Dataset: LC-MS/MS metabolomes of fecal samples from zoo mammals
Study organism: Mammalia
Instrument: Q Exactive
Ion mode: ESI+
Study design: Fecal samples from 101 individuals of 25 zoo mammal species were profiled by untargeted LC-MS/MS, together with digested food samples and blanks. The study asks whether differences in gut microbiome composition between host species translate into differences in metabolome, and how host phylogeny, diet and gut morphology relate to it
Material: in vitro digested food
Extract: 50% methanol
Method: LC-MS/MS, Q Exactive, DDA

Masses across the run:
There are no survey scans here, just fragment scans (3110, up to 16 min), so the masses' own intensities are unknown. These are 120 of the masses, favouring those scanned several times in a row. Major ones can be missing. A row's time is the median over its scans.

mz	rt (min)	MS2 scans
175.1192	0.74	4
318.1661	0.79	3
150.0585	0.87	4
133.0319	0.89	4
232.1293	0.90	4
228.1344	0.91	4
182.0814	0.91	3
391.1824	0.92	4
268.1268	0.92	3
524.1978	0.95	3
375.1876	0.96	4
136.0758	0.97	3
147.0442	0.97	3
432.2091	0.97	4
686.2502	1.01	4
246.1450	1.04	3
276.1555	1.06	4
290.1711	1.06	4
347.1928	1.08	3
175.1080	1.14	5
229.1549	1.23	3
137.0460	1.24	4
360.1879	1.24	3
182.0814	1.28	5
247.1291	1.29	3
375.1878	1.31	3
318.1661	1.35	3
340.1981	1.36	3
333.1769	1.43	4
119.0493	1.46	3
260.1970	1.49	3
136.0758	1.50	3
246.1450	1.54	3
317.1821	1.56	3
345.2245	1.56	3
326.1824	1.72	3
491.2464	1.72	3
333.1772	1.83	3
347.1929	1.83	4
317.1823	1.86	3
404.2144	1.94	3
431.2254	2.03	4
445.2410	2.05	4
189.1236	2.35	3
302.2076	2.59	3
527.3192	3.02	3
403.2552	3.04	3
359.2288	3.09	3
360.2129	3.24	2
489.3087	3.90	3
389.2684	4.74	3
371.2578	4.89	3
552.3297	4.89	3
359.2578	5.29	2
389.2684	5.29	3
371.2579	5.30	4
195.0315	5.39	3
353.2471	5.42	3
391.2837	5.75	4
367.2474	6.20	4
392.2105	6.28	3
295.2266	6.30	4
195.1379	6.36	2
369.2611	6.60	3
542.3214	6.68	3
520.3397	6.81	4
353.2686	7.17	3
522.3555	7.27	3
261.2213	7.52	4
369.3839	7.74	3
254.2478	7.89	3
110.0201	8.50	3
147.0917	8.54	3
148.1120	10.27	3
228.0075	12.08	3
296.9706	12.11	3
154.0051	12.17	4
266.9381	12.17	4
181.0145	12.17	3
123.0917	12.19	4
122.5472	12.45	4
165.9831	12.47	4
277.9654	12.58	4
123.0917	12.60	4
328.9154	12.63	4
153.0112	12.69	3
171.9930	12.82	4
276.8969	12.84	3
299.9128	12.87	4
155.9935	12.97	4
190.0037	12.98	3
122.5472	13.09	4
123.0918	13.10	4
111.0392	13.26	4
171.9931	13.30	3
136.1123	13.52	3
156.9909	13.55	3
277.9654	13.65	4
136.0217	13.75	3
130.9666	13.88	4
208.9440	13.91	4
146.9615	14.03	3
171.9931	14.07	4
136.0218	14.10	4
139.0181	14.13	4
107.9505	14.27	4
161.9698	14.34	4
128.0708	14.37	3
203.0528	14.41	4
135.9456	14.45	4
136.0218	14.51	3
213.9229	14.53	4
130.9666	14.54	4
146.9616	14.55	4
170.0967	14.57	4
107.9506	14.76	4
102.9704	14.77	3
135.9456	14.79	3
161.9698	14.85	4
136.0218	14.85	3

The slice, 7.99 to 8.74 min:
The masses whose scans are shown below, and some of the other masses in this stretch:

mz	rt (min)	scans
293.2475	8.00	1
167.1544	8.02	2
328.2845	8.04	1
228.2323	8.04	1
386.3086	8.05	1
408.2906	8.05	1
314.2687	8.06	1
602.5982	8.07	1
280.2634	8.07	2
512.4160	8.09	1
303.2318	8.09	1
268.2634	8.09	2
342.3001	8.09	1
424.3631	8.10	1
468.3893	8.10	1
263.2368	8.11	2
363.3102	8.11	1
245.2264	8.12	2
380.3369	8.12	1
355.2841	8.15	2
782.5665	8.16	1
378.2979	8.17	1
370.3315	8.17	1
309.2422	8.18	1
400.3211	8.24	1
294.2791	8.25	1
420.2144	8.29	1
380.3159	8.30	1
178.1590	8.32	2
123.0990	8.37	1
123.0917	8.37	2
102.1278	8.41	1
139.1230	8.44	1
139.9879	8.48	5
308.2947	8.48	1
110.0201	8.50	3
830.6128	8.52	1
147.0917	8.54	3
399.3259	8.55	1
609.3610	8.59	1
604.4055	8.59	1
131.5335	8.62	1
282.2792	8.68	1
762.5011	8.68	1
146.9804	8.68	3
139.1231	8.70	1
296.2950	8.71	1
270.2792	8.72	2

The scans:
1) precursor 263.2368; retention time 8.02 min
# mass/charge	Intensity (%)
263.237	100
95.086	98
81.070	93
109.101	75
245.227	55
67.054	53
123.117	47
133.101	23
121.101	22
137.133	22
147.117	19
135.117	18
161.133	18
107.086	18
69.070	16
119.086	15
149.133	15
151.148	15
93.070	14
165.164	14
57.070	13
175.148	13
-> Composition C18H31O+; not identified further. Confidence 1.00.
Assigned peaks: 263.237 = C18H31O+ (precursor) | 245.227 = C18H29+ | 175.148 = C13H19+ | 165.164 = C12H21+ | 161.133 = C12H17+ | 151.148 = C11H19+ | 149.133 = C11H17+ | 147.117 = C11H15+ | 137.133 = C10H17+ | 135.117 = C10H15+ | 133.101 = C10H13+ | 123.117 = C9H15+ | 121.101 = C9H13+ | 119.086 = C9H11+ | 109.101 = C8H13+ | 107.086 = C8H11+ | 95.086 = C7H11+ | 93.070 = C7H9+ | 81.070 = C6H9+ | 69.070 = C5H9+ | 67.054 = C5H7+ | 57.070 = C4H9+

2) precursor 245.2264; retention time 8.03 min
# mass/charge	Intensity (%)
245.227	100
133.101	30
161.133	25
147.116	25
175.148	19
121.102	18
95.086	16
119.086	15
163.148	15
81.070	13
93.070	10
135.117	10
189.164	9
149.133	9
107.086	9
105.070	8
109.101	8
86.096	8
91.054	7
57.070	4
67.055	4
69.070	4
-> Formula only (level 4): ion C18H29+; adduct uncertain.
Assigned peaks: 245.227 = C18H29+ (precursor) | 189.164 = C14H21+ | 175.148 = C13H19+ | 163.148 = C12H19+ | 161.133 = C12H17+ | 149.133 = C11H17+ | 147.116 = C11H15+ | 135.117 = C10H15+ | 133.101 = C10H13+ | 121.102 = C9H13+ | 119.086 = C9H11+ | 109.101 = C8H13+ | 107.086 = C8H11+ | 105.070 = C8H9+ | 95.086 = C7H11+ | 93.070 = C7H9+ | 91.054 = C7H7+ | 81.070 = C6H9+ | 69.070 = C5H9+ | 67.055 = C5H7+ | 57.070 = C4H9+

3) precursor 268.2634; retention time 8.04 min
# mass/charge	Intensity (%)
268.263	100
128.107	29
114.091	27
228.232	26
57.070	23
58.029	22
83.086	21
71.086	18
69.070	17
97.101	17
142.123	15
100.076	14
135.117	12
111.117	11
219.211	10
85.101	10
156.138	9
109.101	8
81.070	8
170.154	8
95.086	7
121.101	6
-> Composition C17H34NO+; not identified further. Confidence 1.00. Class: Fatty Acyls.
Assigned peaks: 268.263 = C17H34NO+ (precursor) | 228.232 = C14H30NO+ | 219.211 = C16H27+ | 170.154 = C10H20NO+ | 156.138 = C9H18NO+ | 142.123 = C8H16NO+ | 135.117 = C10H15+ | 128.107 = C7H14NO+ | 121.101 = C9H13+ | 114.091 = C6H12NO+ | 111.117 = C8H15+ | 109.101 = C8H13+ | 100.076 = C5H10NO+ | 97.101 = C7H13+ | 95.086 = C7H11+ | 85.101 = C6H13+ | 83.086 = C6H11+ | 81.070 = C6H9+ | 71.086 = C5H11+ | 69.070 = C5H9+ | 58.029 = C2H4NO+ | 57.070 = C4H9+

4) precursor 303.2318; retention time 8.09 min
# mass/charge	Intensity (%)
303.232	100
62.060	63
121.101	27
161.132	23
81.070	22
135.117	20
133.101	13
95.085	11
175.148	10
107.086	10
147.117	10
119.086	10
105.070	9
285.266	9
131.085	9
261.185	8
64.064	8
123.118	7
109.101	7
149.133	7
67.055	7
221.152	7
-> Composition C20H31O2+; not identified further. Confidence 1.00.
Assigned peaks: 303.232 = C20H31O2+ (precursor) | 261.185 = C17H25O2+ | 175.148 = C13H19+ | 161.132 = C12H17+ | 149.133 = C11H17+ | 147.117 = C11H15+ | 135.117 = C10H15+ | 133.101 = C10H13+ | 131.085 = C10H11+ | 123.118 = C9H15+ | 121.101 = C9H13+ | 119.086 = C9H11+ | 109.101 = C8H13+ | 107.086 = C8H11+ | 105.070 = C8H9+ | 95.085 = C7H11+ | 81.070 = C6H9+ | 67.055 = C5H7+

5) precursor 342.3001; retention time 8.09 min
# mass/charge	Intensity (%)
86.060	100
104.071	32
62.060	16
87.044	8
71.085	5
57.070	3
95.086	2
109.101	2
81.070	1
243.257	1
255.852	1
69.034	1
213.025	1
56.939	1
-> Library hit: GABA-C16:0; C20H39NO3; [M+H]+; CCCCCCCCCCCCCCCC(=O)NCCCC(=O)O. The spectrum does not separate it from N-Stearoylglycine.
Assigned peaks: 109.101 = C8H13+ | 104.071 = C4H10NO2+ | 95.086 = C7H11+ | 87.044 = C4H7O2+ | 86.060 = C4H8NO+ | 81.070 = C6H9+ | 71.085 = C5H11+ | 69.034 = C4H5O+ | 57.070 = C4H9+

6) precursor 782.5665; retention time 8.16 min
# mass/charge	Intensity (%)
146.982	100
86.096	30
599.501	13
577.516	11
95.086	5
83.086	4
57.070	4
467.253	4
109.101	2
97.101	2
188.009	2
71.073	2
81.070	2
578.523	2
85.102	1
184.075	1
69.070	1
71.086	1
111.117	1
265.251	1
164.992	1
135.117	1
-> [M+Na]+ of PC 34:1, C42H82NO8P. Confidence 0.93.
Assigned peaks: 577.516 = C35H70NaO4+ | 467.253 = C23H41NaO6P+ | 146.982 = C2H5NaO4P+ | 95.086 = C7H11+ | 86.096 = C5H12N+ | 83.086 = C6H11+ | 57.070 = C4H9+

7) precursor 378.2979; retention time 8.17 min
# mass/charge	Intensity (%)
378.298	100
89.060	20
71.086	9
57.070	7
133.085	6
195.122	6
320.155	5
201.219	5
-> By mass alone: 89.060 C4H9O2+, 71.086 C5H11+, 57.070 C4H9+.

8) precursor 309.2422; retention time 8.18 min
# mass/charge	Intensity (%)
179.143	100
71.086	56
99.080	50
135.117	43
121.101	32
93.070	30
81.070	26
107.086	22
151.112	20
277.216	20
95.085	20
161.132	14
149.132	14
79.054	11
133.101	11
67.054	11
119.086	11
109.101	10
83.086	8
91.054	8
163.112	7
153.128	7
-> Tentatively the lipid FA 18:3;O methyl ester (C19H32O3, [M+H]+). Confidence 0.65.
Assigned peaks: 277.216 = C18H29O2+ | 179.143 = C12H19O+ | 163.112 = C11H15O+ | 161.132 = C12H17+ | 153.128 = C10H17O+ | 151.112 = C10H15O+ | 149.132 = C11H17+ | 135.117 = C10H15+ | 133.101 = C10H13+ | 121.101 = C9H13+ | 119.086 = C9H11+ | 109.101 = C8H13+ | 107.086 = C8H11+ | 99.080 = C6H11O+ | 95.085 = C7H11+ | 93.070 = C7H9+ | 91.054 = C7H7+ | 83.086 = C6H11+ | 81.070 = C6H9+ | 79.054 = C6H7+ | 71.086 = C5H11+ | 67.054 = C5H7+

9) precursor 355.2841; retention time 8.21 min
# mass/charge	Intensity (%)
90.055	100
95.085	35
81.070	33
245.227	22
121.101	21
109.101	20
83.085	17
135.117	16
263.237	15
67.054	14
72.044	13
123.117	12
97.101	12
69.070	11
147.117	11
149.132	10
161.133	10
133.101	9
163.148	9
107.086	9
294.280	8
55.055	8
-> Composition C21H39O4+; not identified further. Confidence 1.00.
Assigned peaks: 263.237 = C18H31O+ | 245.227 = C18H29+ | 163.148 = C12H19+ | 161.133 = C12H17+ | 149.132 = C11H17+ | 147.117 = C11H15+ | 135.117 = C10H15+ | 133.101 = C10H13+ | 123.117 = C9H15+ | 121.101 = C9H13+ | 109.101 = C8H13+ | 107.086 = C8H11+ | 97.101 = C7H13+ | 95.085 = C7H11+ | 83.085 = C6H11+ | 81.070 = C6H9+ | 69.070 = C5H9+ | 67.054 = C5H7+ | 55.055 = C4H7+

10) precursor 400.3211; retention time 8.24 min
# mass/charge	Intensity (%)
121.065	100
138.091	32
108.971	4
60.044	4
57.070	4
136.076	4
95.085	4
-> Likely formula C26H41NO2 ([M+H]+, ion C26H42NO2+). Confidence 0.79. Class: Phenols.
Assigned peaks: 138.091 = C8H12NO+ | 121.065 = C8H9O+ | 60.044 = C2H6NO+ | 57.070 = C4H9+

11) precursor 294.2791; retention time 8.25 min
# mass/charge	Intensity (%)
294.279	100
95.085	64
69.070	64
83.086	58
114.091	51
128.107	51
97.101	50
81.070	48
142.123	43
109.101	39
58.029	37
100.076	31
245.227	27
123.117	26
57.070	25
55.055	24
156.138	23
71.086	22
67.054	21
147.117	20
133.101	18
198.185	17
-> Tentatively the lipid FA 18:2 amide of methylamine (C19H35NO, [M+H]+). Confidence 0.69.
Assigned peaks: 294.279 = C19H36NO+ (precursor) | 245.227 = C18H29+ | 198.185 = C12H24NO+ | 156.138 = C9H18NO+ | 147.117 = C11H15+ | 142.123 = C8H16NO+ | 133.101 = C10H13+ | 128.107 = C7H14NO+ | 123.117 = C9H15+ | 114.091 = C6H12NO+ | 109.101 = C8H13+ | 100.076 = C5H10NO+ | 97.101 = C7H13+ | 95.085 = C7H11+ | 83.086 = C6H11+ | 81.070 = C6H9+ | 71.086 = C5H11+ | 69.070 = C5H9+ | 67.054 = C5H7+ | 58.029 = C2H4NO+ | 57.070 = C4H9+ | 55.055 = C4H7+

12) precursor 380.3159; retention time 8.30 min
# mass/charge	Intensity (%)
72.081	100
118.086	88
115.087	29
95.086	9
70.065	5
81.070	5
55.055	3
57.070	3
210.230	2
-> Likely formula C23H41NO3 ([M+H]+, ion C23H42NO3+). Confidence 0.94.
Assigned peaks: 118.086 = C5H12NO2+ | 95.086 = C7H11+ | 81.070 = C6H9+ | 72.081 = C4H10N+ | 70.065 = C4H8N+

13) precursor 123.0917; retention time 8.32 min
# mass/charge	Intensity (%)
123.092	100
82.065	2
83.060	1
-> Composition C7H11N2+; not identified further. This scan alone may not settle the call. Confidence 0.98.
Assigned peaks: 123.092 = C7H11N2+ (precursor) | 83.060 = C4H7N2+ | 82.065 = C5H8N+

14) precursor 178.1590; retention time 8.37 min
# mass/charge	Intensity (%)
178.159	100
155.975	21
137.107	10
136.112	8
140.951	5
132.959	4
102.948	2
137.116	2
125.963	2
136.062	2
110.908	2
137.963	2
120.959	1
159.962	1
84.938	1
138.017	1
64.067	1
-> Precursor loses C3H6 to 136.112. By mass alone: 136.112 C9H14N+.

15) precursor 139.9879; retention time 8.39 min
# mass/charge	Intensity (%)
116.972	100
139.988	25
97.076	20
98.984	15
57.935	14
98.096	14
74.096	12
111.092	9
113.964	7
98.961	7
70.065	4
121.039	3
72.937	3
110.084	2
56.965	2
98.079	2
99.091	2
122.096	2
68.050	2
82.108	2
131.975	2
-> Reads as inorganic or metal-containing ion. Confidence 0.80.

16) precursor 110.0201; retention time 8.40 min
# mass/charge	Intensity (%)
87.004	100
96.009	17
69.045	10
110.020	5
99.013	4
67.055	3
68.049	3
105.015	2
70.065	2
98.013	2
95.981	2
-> Reads as inorganic or metal-containing ion. This scan alone may not settle the call. Confidence 0.90.

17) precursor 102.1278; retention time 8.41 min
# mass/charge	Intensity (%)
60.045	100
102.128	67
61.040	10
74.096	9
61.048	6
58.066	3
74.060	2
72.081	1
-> Composition C6H16N+; not identified further. Much of the strong signal is not assigned to this ion.

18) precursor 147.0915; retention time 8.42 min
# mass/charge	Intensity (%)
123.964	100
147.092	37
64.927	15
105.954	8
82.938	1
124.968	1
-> Reads as inorganic or metal-containing ion. Confidence 0.80.

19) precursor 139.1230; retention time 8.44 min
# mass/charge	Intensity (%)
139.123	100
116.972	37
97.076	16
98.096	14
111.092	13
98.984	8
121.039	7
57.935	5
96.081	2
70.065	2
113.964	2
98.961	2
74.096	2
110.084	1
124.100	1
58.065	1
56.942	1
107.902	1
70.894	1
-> Composition C8H15N2+; not identified further.

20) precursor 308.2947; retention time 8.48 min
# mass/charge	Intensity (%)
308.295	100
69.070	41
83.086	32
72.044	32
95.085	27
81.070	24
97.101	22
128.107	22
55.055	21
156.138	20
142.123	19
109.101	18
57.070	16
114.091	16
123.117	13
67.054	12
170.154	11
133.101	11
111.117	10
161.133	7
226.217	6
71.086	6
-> Tentatively the lipid FA 18:2 amide of dimethylamine (C20H37NO, [M+H]+). Confidence 0.59.
Assigned peaks: 308.295 = C20H38NO+ (precursor) | 226.217 = C14H28NO+ | 170.154 = C10H20NO+ | 161.133 = C12H17+ | 156.138 = C9H18NO+ | 142.123 = C8H16NO+ | 133.101 = C10H13+ | 128.107 = C7H14NO+ | 123.117 = C9H15+ | 114.091 = C6H12NO+ | 111.117 = C8H15+ | 109.101 = C8H13+ | 97.101 = C7H13+ | 95.085 = C7H11+ | 83.086 = C6H11+ | 81.070 = C6H9+ | 72.044 = C3H6NO+ | 71.086 = C5H11+ | 69.070 = C5H9+ | 67.054 = C5H7+ | 57.070 = C4H9+ | 55.055 = C4H7+

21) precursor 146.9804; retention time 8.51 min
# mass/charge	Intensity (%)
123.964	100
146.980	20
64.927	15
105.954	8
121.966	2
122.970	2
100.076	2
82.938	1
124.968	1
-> Probably not a sample metabolite as such: magnesium adduct ion, MgC2H4N2O2Cl+. Confidence 0.69.

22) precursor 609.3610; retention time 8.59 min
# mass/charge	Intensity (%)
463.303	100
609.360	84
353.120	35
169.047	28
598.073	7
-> Ion formula probably C31H54NaO10+.
Assigned peaks: 609.360 = C31H54NaO10+ (precursor) | 463.303 = C25H44NaO6+ | 353.120 = C15H22NaO8+ | 169.047 = C6H10NaO4+

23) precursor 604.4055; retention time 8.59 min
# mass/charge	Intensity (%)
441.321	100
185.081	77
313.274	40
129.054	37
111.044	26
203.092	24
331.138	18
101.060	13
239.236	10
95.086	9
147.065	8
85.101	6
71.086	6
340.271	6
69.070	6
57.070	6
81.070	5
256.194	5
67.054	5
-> Ion formula probably C31H58NO10+.
Assigned peaks: 441.321 = C25H45O6+ | 331.138 = C15H23O8+ | 313.274 = C19H37O3+ | 239.236 = C16H31O+ | 203.092 = C9H15O5+ | 185.081 = C9H13O4+ | 147.065 = C6H11O4+ | 129.054 = C6H9O3+ | 111.044 = C6H7O2+ | 101.060 = C5H9O2+ | 95.086 = C7H11+ | 85.101 = C6H13+ | 81.070 = C6H9+ | 71.086 = C5H11+ | 69.070 = C5H9+ | 67.054 = C5H7+ | 57.070 = C4H9+

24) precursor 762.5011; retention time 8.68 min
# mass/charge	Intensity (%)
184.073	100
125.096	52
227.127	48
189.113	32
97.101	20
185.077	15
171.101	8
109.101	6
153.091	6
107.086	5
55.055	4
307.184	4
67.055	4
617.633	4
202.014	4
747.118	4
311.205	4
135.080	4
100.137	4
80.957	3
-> By mass alone: 153.091 C9H13O2+, 125.096 C8H13O+, 109.101 C8H13+, 107.086 C8H11+, 97.101 C7H13+.

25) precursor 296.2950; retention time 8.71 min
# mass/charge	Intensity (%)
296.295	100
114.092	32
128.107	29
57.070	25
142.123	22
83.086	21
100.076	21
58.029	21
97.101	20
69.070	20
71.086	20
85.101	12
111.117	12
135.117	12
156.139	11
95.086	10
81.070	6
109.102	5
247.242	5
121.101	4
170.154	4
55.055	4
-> Tentatively the lipid FA 19:1 amide (C19H37NO, [M+H]+). Confidence 0.51.
Assigned peaks: 296.295 = C19H38NO+ (precursor) | 247.242 = C18H31+ | 170.154 = C10H20NO+ | 156.139 = C9H18NO+ | 142.123 = C8H16NO+ | 135.117 = C10H15+ | 128.107 = C7H14NO+ | 121.101 = C9H13+ | 114.092 = C6H12NO+ | 111.117 = C8H15+ | 109.102 = C8H13+ | 100.076 = C5H10NO+ | 97.101 = C7H13+ | 95.086 = C7H11+ | 85.101 = C6H13+ | 83.086 = C6H11+ | 81.070 = C6H9+ | 71.086 = C5H11+ | 69.070 = C5H9+ | 58.029 = C2H4NO+ | 57.070 = C4H9+ | 55.055 = C4H7+

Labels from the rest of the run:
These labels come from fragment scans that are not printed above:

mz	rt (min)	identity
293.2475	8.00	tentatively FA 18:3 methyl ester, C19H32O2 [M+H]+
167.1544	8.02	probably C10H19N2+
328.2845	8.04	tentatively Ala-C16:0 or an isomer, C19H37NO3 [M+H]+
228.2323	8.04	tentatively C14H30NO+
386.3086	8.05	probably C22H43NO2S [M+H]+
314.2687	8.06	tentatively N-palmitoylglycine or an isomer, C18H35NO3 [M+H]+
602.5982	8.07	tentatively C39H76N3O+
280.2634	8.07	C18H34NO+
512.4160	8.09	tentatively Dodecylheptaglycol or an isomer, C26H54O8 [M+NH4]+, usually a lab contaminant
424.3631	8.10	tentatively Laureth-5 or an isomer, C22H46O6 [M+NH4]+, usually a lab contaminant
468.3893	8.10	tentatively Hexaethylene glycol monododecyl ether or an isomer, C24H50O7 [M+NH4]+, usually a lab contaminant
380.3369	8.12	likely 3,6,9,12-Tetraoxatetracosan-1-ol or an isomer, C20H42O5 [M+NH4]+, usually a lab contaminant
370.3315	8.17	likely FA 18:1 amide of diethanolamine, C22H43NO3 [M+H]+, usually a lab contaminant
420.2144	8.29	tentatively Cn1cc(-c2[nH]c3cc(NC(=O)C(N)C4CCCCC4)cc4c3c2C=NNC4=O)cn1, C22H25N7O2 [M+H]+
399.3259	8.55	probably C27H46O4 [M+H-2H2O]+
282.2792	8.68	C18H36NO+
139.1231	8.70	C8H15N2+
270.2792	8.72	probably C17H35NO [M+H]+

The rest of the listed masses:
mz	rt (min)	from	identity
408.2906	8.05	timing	probably [M+Na]+ of the molecule that gives 386.3086 (C22H43NO2S)
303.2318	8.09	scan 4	C20H31O2+
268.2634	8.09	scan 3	C17H34NO+
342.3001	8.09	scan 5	putatively GABA-C16:0 or an isomer, C20H39NO3 [M+H]+
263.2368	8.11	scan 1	C18H31O+
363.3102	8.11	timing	probably [M+H]+ of the molecule that gives 380.3369 (likely 3,6,9,12-Tetraoxatetracosan-1-ol or an isomer), usually a lab contaminant
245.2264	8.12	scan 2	C18H29+
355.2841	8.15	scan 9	C21H39O4+
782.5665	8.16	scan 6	PC 34:1, C42H82NO8P [M+Na]+
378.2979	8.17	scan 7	no label
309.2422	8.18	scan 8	tentatively FA 18:3;O methyl ester, C19H32O3 [M+H]+
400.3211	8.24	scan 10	probably C26H41NO2 [M+H]+
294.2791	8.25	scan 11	tentatively FA 18:2 amide of methylamine, C19H35NO [M+H]+
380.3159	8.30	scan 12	probably C23H41NO3 [M+H]+
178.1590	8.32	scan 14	no label
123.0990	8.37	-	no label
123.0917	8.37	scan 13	probably C7H11N2+
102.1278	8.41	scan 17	probably C6H16N+ (the spectrum may be mixed)
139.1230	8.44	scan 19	probably C8H15N2+
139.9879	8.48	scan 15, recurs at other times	probably an inorganic or metal-containing ion (perhaps background, or a peak's tail)
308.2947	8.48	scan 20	tentatively FA 18:2 amide of dimethylamine, C20H37NO [M+H]+
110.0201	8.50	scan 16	probably an inorganic or metal-containing ion
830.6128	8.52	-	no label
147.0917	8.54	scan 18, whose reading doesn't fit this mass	no label
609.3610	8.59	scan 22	tentatively C31H54NaO10+
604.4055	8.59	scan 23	tentatively C31H58NO10+
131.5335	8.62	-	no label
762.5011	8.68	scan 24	no label
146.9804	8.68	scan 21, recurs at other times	probably a magnesium adduct ion (perhaps background, or a peak's tail)
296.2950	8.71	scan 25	tentatively FA 19:1 amide, C19H37NO [M+H]+, usually a lab contaminant

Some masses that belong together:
- At 8.05 min, 2 masses probably come from one molecule, C22H43NO2S: 386.3086 [M+H]+ and 408.2906 [M+Na]+.
- At 8.12 min, 2 masses probably come from one molecule, likely 3,6,9,12-Tetraoxatetracosan-1-ol or an isomer (C20H42O5), usually a lab contaminant: 380.3369 [M+NH4]+ and 363.3102 [M+H]+.